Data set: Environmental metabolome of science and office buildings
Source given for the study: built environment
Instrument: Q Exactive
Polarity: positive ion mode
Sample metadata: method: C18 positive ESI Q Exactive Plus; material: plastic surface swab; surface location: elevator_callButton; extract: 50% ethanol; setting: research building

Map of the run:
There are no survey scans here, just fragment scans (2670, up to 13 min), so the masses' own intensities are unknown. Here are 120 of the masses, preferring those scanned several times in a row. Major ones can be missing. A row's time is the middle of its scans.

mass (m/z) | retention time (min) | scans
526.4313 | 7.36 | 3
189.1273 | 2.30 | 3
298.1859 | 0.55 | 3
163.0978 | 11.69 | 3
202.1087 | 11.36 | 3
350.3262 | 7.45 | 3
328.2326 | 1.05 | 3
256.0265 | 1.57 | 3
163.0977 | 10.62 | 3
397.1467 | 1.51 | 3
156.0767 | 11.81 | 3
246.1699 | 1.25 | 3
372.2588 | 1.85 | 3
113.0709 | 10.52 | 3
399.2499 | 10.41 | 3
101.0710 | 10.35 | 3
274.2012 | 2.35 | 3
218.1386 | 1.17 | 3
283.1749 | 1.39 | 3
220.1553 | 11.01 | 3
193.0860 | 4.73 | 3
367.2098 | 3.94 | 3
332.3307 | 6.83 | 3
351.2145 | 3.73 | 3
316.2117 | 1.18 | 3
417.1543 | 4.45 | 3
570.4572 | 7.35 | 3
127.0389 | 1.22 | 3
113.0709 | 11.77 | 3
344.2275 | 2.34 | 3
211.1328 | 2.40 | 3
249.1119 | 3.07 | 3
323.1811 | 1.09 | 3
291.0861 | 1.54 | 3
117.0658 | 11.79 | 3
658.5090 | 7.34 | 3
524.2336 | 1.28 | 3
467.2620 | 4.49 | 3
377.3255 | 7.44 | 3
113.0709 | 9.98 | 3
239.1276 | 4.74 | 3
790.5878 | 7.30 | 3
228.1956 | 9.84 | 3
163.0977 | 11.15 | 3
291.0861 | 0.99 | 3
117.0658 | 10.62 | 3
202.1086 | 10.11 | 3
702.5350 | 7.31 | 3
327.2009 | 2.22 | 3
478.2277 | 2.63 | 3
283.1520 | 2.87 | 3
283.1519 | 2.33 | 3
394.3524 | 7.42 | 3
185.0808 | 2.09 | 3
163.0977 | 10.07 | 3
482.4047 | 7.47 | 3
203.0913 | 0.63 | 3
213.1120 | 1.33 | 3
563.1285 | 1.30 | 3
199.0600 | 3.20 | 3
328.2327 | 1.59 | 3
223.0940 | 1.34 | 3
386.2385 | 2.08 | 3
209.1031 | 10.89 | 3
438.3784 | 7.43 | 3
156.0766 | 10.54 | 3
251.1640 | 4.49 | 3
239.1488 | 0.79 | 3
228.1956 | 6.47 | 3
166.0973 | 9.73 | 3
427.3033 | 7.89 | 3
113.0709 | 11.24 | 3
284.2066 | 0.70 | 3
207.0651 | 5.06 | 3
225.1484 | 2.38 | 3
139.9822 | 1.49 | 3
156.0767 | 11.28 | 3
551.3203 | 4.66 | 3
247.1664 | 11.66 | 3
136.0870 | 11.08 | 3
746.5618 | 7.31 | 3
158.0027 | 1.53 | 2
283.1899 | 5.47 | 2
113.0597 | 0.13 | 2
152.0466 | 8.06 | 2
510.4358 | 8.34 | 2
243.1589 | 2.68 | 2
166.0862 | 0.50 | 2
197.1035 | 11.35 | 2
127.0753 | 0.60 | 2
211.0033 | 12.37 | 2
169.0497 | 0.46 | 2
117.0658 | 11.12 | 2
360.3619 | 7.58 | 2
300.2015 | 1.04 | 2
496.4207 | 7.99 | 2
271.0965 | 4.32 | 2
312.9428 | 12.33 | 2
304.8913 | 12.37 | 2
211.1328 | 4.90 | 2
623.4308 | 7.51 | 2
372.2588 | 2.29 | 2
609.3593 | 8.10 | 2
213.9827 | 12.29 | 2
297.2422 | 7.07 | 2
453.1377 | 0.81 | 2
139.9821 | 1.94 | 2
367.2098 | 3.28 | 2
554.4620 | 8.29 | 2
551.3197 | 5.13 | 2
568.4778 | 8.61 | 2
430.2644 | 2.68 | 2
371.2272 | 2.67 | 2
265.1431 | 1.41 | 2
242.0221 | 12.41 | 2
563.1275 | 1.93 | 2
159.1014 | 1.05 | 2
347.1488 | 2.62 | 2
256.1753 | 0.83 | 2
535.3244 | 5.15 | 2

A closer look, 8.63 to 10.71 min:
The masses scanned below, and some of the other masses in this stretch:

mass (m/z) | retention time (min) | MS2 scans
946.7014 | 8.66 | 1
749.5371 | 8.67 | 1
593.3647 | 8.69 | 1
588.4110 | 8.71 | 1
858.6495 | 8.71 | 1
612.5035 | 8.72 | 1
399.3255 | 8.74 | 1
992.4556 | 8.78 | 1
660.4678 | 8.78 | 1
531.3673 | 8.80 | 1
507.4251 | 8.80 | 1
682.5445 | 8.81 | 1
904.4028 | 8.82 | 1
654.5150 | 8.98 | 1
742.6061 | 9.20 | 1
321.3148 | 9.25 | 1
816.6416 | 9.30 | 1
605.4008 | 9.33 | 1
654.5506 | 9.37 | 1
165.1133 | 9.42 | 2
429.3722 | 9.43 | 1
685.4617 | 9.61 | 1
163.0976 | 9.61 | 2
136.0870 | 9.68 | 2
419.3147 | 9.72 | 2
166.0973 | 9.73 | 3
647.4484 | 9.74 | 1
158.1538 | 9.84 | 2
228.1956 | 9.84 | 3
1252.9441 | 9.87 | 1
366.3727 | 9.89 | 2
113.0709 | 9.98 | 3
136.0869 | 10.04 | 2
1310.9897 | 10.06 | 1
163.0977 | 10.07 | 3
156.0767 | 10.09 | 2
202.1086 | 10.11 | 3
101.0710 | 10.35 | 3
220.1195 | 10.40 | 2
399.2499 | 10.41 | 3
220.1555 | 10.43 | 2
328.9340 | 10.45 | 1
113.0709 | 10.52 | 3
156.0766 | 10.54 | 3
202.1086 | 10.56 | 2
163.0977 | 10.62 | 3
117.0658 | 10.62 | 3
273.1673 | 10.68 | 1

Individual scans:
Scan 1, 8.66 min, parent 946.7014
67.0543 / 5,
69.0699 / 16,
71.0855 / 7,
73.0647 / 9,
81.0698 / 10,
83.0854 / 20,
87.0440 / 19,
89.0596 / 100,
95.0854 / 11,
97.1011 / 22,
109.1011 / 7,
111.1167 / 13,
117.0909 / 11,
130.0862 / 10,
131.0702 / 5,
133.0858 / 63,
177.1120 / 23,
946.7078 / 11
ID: Tentatively CCCCCCCCC=CCCCCCCCCOCCOCCOCCOCCOCCOCCOCCOCCOCCOCCOCCOCCOCCOCCOCCO or a related isomer (C48H96O16, [M+NH4]+).
Peak assignments:
  67.0543 C5H7+
  69.0699 C5H9+
  71.0855 C5H11+
  73.0647 C4H9O+
  81.0698 C6H9+
  83.0854 C6H11+
  87.0440 C4H7O2+
  89.0596 C4H9O2+
  95.0854 C7H11+
  97.1011 C7H13+
  109.1011 C8H13+
  111.1167 C8H15+
  117.0909 C6H13O2+
  131.0702 C6H11O3+
  133.0858 C6H13O3+
  177.1120 C8H17O4+
  946.7078 C48H100NO16+ precursor
Structure candidates for C48H96O16 [M+NH4]+, most likely first:
  CCCCCCCCC=CCCCCCCCCOCCOCCOCCOCCOCCOCCOCCOCCOCCOCCOCCOCCOCCOCCOCCO, p=0.38
  not listed, p=0.62

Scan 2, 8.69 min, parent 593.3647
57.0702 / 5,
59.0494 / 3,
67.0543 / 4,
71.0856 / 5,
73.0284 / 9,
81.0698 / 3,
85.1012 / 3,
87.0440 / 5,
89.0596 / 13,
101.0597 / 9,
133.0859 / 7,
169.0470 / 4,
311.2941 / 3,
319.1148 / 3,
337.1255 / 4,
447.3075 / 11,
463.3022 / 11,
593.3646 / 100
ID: Best ion formula, uncertain: C31H54NaO9+.
Peak assignments:
  57.0702 C4H9+
  59.0494 C3H7O+
  67.0543 C5H7+
  71.0856 C5H11+
  73.0284 C3H5O2+
  81.0698 C6H9+
  85.1012 C6H13+
  87.0440 C4H7O2+
  101.0597 C5H9O2+
  169.0470 C6H10NaO4+
  311.2941 C20H39O2+
  319.1148 C15H20NaO6+
  337.1255 C15H22NaO7+
  447.3075 C25H44NaO5+
  463.3022 C25H44NaO6+
  593.3646 C31H54NaO9+ precursor

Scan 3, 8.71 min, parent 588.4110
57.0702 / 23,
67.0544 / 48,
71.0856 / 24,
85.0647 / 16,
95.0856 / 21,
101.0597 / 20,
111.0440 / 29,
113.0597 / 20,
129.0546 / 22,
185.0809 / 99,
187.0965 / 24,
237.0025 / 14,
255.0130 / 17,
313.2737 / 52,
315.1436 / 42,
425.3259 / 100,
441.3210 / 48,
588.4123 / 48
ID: Best ion formula, uncertain: C31H58NO9+.
Peak assignments:
  57.0702 C4H9+
  67.0544 C5H7+
  71.0856 C5H11+
  85.0647 C5H9O+
  95.0856 C7H11+
  101.0597 C5H9O2+
  111.0440 C6H7O2+
  113.0597 C6H9O2+
  129.0546 C6H9O3+
  185.0809 C9H13O4+
  187.0965 C9H15O4+
  313.2737 C19H37O3+
  315.1436 C15H23O7+
  425.3259 C25H45O5+
  441.3210 C25H45O6+
  588.4123 C31H58NO9+ precursor

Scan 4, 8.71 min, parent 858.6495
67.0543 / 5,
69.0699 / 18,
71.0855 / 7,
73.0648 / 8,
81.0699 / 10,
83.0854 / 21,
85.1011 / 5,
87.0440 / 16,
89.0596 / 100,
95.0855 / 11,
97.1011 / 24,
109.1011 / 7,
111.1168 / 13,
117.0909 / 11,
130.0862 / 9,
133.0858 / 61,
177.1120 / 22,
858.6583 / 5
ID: C44H92NO14+; most likely C44H88O14 as [M+NH4]+. No structure assigned.
Peak assignments:
  67.0543 C5H7+
  69.0699 C5H9+
  71.0855 C5H11+
  73.0648 C4H9O+
  81.0699 C6H9+
  83.0854 C6H11+
  85.1011 C6H13+
  87.0440 C4H7O2+
  89.0596 C4H9O2+
  95.0855 C7H11+
  97.1011 C7H13+
  109.1011 C8H13+
  111.1168 C8H15+
  117.0909 C6H13O2+
  133.0858 C6H13O3+
  177.1120 C8H17O4+
  858.6583 C44H92NO14+ precursor
Structure candidates for C44H88O14 [M+NH4]+, most likely first:
  CCCCCCCCC=CCCCCCCCCOCCOCCOCCOCCOCCOCCOCCOCCOCCOCCOCCOCCOCCO (in silico), p=0.14
  not listed, p=0.86

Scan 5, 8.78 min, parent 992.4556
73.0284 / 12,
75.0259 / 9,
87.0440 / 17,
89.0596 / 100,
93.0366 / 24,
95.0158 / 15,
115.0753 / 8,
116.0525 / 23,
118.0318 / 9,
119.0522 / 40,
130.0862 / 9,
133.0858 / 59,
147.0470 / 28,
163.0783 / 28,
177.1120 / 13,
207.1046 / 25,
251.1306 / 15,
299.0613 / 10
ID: Fragments with one fitting formula: 133.0858 C6H13O3+, 130.0862 C6H12NO2+, 115.0753 C6H11O2+, 89.0596 C4H9O2+, 87.0440 C4H7O2+, 73.0284 C3H5O2+. No formula scored well. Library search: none.

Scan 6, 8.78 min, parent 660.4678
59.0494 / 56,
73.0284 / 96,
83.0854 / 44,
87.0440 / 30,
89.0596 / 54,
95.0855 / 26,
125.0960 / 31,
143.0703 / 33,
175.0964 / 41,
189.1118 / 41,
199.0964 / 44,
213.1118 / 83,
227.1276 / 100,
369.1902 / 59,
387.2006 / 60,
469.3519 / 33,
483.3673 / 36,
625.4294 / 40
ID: Best ion formula, uncertain: C35H66NO10+.
Peak assignments:
  59.0494 C3H7O+
  73.0284 C3H5O2+
  83.0854 C6H11+
  87.0440 C4H7O2+
  95.0855 C7H11+
  125.0960 C8H13O+
  143.0703 C7H11O3+
  175.0964 C8H15O4+
  189.1118 C9H17O4+
  199.0964 C10H15O4+
  213.1118 C11H17O4+
  227.1276 C12H19O4+
  387.2006 C19H31O8+
  469.3519 C27H49O6+
  483.3673 C28H51O6+
  625.4294 C35H61O9+ loss of H2O + NH3

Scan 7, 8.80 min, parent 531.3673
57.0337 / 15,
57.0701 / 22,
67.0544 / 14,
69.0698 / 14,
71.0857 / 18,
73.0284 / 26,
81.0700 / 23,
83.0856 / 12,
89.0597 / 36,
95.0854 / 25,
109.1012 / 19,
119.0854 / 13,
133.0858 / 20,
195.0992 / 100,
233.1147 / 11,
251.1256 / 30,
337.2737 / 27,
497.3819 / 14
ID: Fragments with one fitting formula: 133.0858 C6H13O3+, 119.0854 C9H11+, 109.1012 C8H13+, 95.0854 C7H11+, 89.0597 C4H9O2+, 83.0856 C6H11+, 81.0700 C6H9+, 73.0284 C3H5O2+, 71.0857 C5H11+, 69.0698 C5H9+, 67.0544 C5H7+, 57.0701 C4H9+, 57.0337 C3H5O+. No formula scored well. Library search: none.

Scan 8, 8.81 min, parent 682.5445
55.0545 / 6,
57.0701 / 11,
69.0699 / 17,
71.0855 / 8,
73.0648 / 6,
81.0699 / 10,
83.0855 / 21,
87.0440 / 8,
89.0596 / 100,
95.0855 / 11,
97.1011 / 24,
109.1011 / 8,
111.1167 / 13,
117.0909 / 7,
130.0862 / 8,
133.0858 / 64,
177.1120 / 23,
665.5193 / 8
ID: Tentatively CCCCCCCCC=CCCCCCCCCOCCOCCOCCOCCOCCOCCOCCOCCOCCO or a related isomer (C36H72O10, [M+NH4]+). Class: Organooxygen compounds.
Peak assignments:
  55.0545 C4H7+
  57.0701 C4H9+
  69.0699 C5H9+
  71.0855 C5H11+
  73.0648 C4H9O+
  81.0699 C6H9+
  83.0855 C6H11+
  87.0440 C4H7O2+
  95.0855 C7H11+
  97.1011 C7H13+
  109.1011 C8H13+
  111.1167 C8H15+
  117.0909 C6H13O2+
  665.5193 C36H73O10+ loss of NH3

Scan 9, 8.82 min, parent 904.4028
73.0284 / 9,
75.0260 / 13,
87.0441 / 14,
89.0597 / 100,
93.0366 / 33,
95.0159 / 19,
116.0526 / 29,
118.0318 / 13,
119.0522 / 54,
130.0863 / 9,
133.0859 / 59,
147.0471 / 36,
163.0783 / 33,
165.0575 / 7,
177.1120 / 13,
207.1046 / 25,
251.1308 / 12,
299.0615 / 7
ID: Fragments with one fitting formula: 133.0859 C6H13O3+, 130.0863 C6H12NO2+, 89.0597 C4H9O2+, 87.0441 C4H7O2+, 73.0284 C3H5O2+. No formula scored well. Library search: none.

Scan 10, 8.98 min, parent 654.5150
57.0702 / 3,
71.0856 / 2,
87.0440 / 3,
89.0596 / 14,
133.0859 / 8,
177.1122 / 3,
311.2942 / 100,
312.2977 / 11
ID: Likely CCCCCCCCCCCCCCCCCC(=O)OCCOCCOCCOCCOCCOCCOCCOCCO or a close isomer (C34H68O10, [M+NH4]+). Class: Fatty Acyls.
Peak assignments:
  311.2942 C20H39O2+

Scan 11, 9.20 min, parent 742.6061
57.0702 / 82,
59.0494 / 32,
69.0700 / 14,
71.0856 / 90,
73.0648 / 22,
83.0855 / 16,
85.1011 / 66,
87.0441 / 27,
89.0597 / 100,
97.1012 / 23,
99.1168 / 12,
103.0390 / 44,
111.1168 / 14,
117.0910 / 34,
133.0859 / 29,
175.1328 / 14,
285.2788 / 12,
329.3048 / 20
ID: C39H84NO11+; most likely C39H80O11 as [M+NH4]+. No structure assigned. Class: Organooxygen compounds.
Peak assignments:
  57.0702 C4H9+
  59.0494 C3H7O+
  69.0700 C5H9+
  71.0856 C5H11+
  73.0648 C4H9O+
  83.0855 C6H11+
  85.1011 C6H13+
  87.0441 C4H7O2+
  97.1012 C7H13+
  99.1168 C7H15+
  103.0390 C4H7O3+
  111.1168 C8H15+
  117.0910 C6H13O2+
  175.1328 C9H19O3+
  285.2788 C18H37O2+
  329.3048 C20H41O3+
Structure candidates for C39H80O11 [M+NH4]+, most likely first:
  CCCCCCCCCCCCOCCOCCOCCOCCOCCOCCOCCOCCOCCOCCOCCCCCCC, p=0.05
  CCCCCCCCCCCCOCCOCCOCCOCC(C)OCC(C)OCC(C)OCC(C)OCC(C)OCC(C)OCC(C)O (in silico), p=0.05
  CCCCCCCCCCCCOCC(C)OCC(C)OCC(C)OCC(C)OCC(C)OCC(C)OCC(C)OCCOCCOCCO (in silico), p=0.03
  not listed, p=0.87

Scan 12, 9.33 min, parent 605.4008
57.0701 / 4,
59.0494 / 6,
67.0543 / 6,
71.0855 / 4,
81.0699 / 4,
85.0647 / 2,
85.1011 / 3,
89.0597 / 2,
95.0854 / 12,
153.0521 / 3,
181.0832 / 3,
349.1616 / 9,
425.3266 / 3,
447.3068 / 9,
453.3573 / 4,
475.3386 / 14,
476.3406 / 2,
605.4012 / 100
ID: Best ion formula, uncertain: C33H58NaO8+.
Peak assignments:
  57.0701 C4H9+
  59.0494 C3H7O+
  67.0543 C5H7+
  71.0855 C5H11+
  81.0699 C6H9+
  85.0647 C5H9O+
  85.1011 C6H13+
  95.0854 C7H11+
  153.0521 C6H10NaO3+
  181.0832 C8H14NaO3+
  349.1616 C17H26NaO6+
  425.3266 C25H45O5+
  447.3068 C25H44NaO5+
  453.3573 C27H49O5+
  475.3386 C27H48NaO5+
  605.4012 C33H58NaO8+ precursor

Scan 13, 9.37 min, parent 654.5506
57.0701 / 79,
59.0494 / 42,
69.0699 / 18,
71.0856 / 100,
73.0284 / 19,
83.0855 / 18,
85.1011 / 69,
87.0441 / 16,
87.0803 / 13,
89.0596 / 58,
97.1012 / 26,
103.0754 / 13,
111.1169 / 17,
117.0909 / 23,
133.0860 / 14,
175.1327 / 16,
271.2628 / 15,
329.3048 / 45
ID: Tentatively CCCCCCCCCCCCCCOCC(C)OCC(C)OCC(C)OCC(C)OCC(C)OCCOCCOCCO or a related isomer (C35H72O9, [M+NH4]+).
Peak assignments:
  57.0701 C4H9+
  59.0494 C3H7O+
  69.0699 C5H9+
  71.0856 C5H11+
  73.0284 C3H5O2+
  83.0855 C6H11+
  85.1011 C6H13+
  87.0441 C4H7O2+
  87.0803 C5H11O+
  97.1012 C7H13+
  103.0754 C5H11O2+
  111.1169 C8H15+
  117.0909 C6H13O2+
  175.1327 C9H19O3+
  271.2628 C17H35O2+
  329.3048 C20H41O3+
Structure candidates for C35H72O9 [M+NH4]+, most likely first:
  CCCCCCCCCCCCCCOCC(C)OCC(C)OCC(C)OCC(C)OCC(C)OCCOCCOCCO, p=0.33
  CCCCCCCCCCCCCCCOCC(C)OCC(C)OCC(C)OCC(C)OCCOCCOCCOCCO, p=0.10
  CCCCCCCCCCCCCOCC(C)OCC(C)OCC(C)OCC(C)OCC(C)OCC(C)OCCOCCO, p=0.07
  not listed, p=0.50

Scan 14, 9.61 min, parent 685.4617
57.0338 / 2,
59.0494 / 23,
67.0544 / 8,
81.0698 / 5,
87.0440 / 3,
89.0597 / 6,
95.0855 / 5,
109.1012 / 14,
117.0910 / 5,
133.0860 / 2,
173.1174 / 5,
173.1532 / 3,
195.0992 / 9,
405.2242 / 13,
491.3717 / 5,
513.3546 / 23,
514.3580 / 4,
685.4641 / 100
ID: Fragments with one fitting formula: 173.1532 C10H21O2+, 173.1174 C9H17O3+, 133.0860 C6H13O3+, 117.0910 C6H13O2+, 109.1012 C8H13+, 95.0855 C7H11+, 89.0597 C4H9O2+, 87.0440 C4H7O2+, 81.0698 C6H9+, 67.0544 C5H7+, 59.0494 C3H7O+, 57.0338 C3H5O+. No formula scored well. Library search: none.

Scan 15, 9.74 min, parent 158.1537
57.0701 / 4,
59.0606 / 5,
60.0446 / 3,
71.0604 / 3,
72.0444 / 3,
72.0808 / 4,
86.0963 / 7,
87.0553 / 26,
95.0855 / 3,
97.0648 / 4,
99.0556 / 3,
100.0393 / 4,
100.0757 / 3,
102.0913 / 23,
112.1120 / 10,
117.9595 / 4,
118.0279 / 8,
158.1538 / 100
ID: C9H20NO+; most likely C9H19NO as [M+H]+. No structure assigned.
Peak assignments:
  57.0701 C4H9+
  60.0446 C2H6NO+ loss of C7H14
  72.0444 C3H6NO+ loss of C6H14
  72.0808 C4H10N+ loss of C5H10O
  86.0963 C5H12N+ loss of C4H8O
  95.0855 C7H11+
  100.0757 C5H10NO+ loss of C4H10
  102.0913 C5H12NO+ loss of C4H8
  112.1120 C7H14N+ loss of C2H6O
  158.1538 C9H20NO+ precursor

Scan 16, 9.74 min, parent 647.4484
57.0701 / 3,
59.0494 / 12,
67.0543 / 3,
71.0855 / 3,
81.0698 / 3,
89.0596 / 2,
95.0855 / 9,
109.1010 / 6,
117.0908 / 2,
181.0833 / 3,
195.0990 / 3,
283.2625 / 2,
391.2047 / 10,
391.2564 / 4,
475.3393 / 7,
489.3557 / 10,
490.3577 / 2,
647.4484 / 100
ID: Best ion formula, uncertain: C36H64NaO8+.
Peak assignments:
  57.0701 C4H9+
  59.0494 C3H7O+
  67.0543 C5H7+
  71.0855 C5H11+
  81.0698 C6H9+
  95.0855 C7H11+
  109.1010 C8H13+
  117.0908 C6H13O2+
  181.0833 C8H14NaO3+
  195.0990 C9H16NaO3+
  283.2625 C18H35O2+
  475.3393 C27H48NaO5+
  647.4484 C36H64NaO8+ precursor

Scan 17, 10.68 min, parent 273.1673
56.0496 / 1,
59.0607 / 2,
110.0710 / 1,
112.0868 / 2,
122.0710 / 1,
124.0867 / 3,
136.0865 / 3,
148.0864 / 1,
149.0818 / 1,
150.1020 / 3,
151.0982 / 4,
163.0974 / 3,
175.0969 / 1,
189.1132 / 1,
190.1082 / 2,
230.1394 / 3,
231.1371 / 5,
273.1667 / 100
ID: Best ion formula, uncertain: C12H26NaO5+. Another ion of the same compound would help confirm this.

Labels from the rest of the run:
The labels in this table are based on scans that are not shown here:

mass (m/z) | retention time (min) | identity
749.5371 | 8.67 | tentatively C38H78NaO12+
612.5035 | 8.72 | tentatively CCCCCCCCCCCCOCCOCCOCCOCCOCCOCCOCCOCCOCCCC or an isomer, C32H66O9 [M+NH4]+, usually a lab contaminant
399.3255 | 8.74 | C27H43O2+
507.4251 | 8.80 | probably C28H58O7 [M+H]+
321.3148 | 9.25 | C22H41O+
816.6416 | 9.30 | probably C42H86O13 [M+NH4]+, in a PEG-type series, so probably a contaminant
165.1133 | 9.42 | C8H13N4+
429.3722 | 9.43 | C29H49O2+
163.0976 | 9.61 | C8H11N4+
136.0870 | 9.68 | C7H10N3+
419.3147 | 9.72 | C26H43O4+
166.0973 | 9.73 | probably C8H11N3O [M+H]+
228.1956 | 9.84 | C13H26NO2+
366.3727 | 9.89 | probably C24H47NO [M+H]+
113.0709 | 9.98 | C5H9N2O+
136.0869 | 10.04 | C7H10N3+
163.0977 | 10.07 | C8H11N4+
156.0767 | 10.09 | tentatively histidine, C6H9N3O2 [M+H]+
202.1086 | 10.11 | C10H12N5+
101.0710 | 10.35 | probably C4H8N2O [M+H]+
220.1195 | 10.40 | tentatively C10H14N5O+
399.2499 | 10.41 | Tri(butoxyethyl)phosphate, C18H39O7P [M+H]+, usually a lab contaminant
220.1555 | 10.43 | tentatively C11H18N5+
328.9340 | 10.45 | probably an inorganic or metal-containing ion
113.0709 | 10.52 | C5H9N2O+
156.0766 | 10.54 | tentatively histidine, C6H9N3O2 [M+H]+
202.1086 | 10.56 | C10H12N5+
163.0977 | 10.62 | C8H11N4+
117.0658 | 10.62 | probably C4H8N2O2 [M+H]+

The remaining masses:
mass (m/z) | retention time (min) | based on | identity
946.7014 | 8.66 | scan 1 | tentatively CCCCCCCCC=CCCCCCCCCOCCOCCOCCOCCOCCOCCOCCOCCOCCOCCOCCOCCOCCOCCOCCO or an isomer, C48H96O16 [M+NH4]+, usually a lab contaminant
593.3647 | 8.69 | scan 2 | tentatively C31H54NaO9+
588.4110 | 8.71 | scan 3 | tentatively C31H58NO9+
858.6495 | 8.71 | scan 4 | probably C44H88O14 [M+NH4]+, in a PEG-type series, so probably a contaminant
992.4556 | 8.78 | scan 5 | unknown
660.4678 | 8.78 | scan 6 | tentatively C35H66NO10+
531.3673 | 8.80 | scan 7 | unknown
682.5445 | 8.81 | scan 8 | tentatively CCCCCCCCC=CCCCCCCCCOCCOCCOCCOCCOCCOCCOCCOCCOCCO or an isomer, C36H72O10 [M+NH4]+, usually a lab contaminant
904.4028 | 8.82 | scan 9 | unknown
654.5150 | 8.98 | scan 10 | likely CCCCCCCCCCCCCCCCCC(=O)OCCOCCOCCOCCOCCOCCOCCOCCO or an isomer, C34H68O10 [M+NH4]+, usually a lab contaminant
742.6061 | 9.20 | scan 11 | probably C39H80O11 [M+NH4]+
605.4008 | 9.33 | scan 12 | tentatively C33H58NaO8+
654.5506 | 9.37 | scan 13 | tentatively CCCCCCCCCCCCCCOCC(C)OCC(C)OCC(C)OCC(C)OCC(C)OCCOCCOCCO or an isomer, C35H72O9 [M+NH4]+, usually a lab contaminant
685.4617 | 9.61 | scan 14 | unknown
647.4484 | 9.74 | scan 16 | tentatively C36H64NaO8+
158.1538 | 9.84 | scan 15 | probably C9H19NO [M+H]+
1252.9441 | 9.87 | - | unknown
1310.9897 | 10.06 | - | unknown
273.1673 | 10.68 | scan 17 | tentatively C12H26NaO5+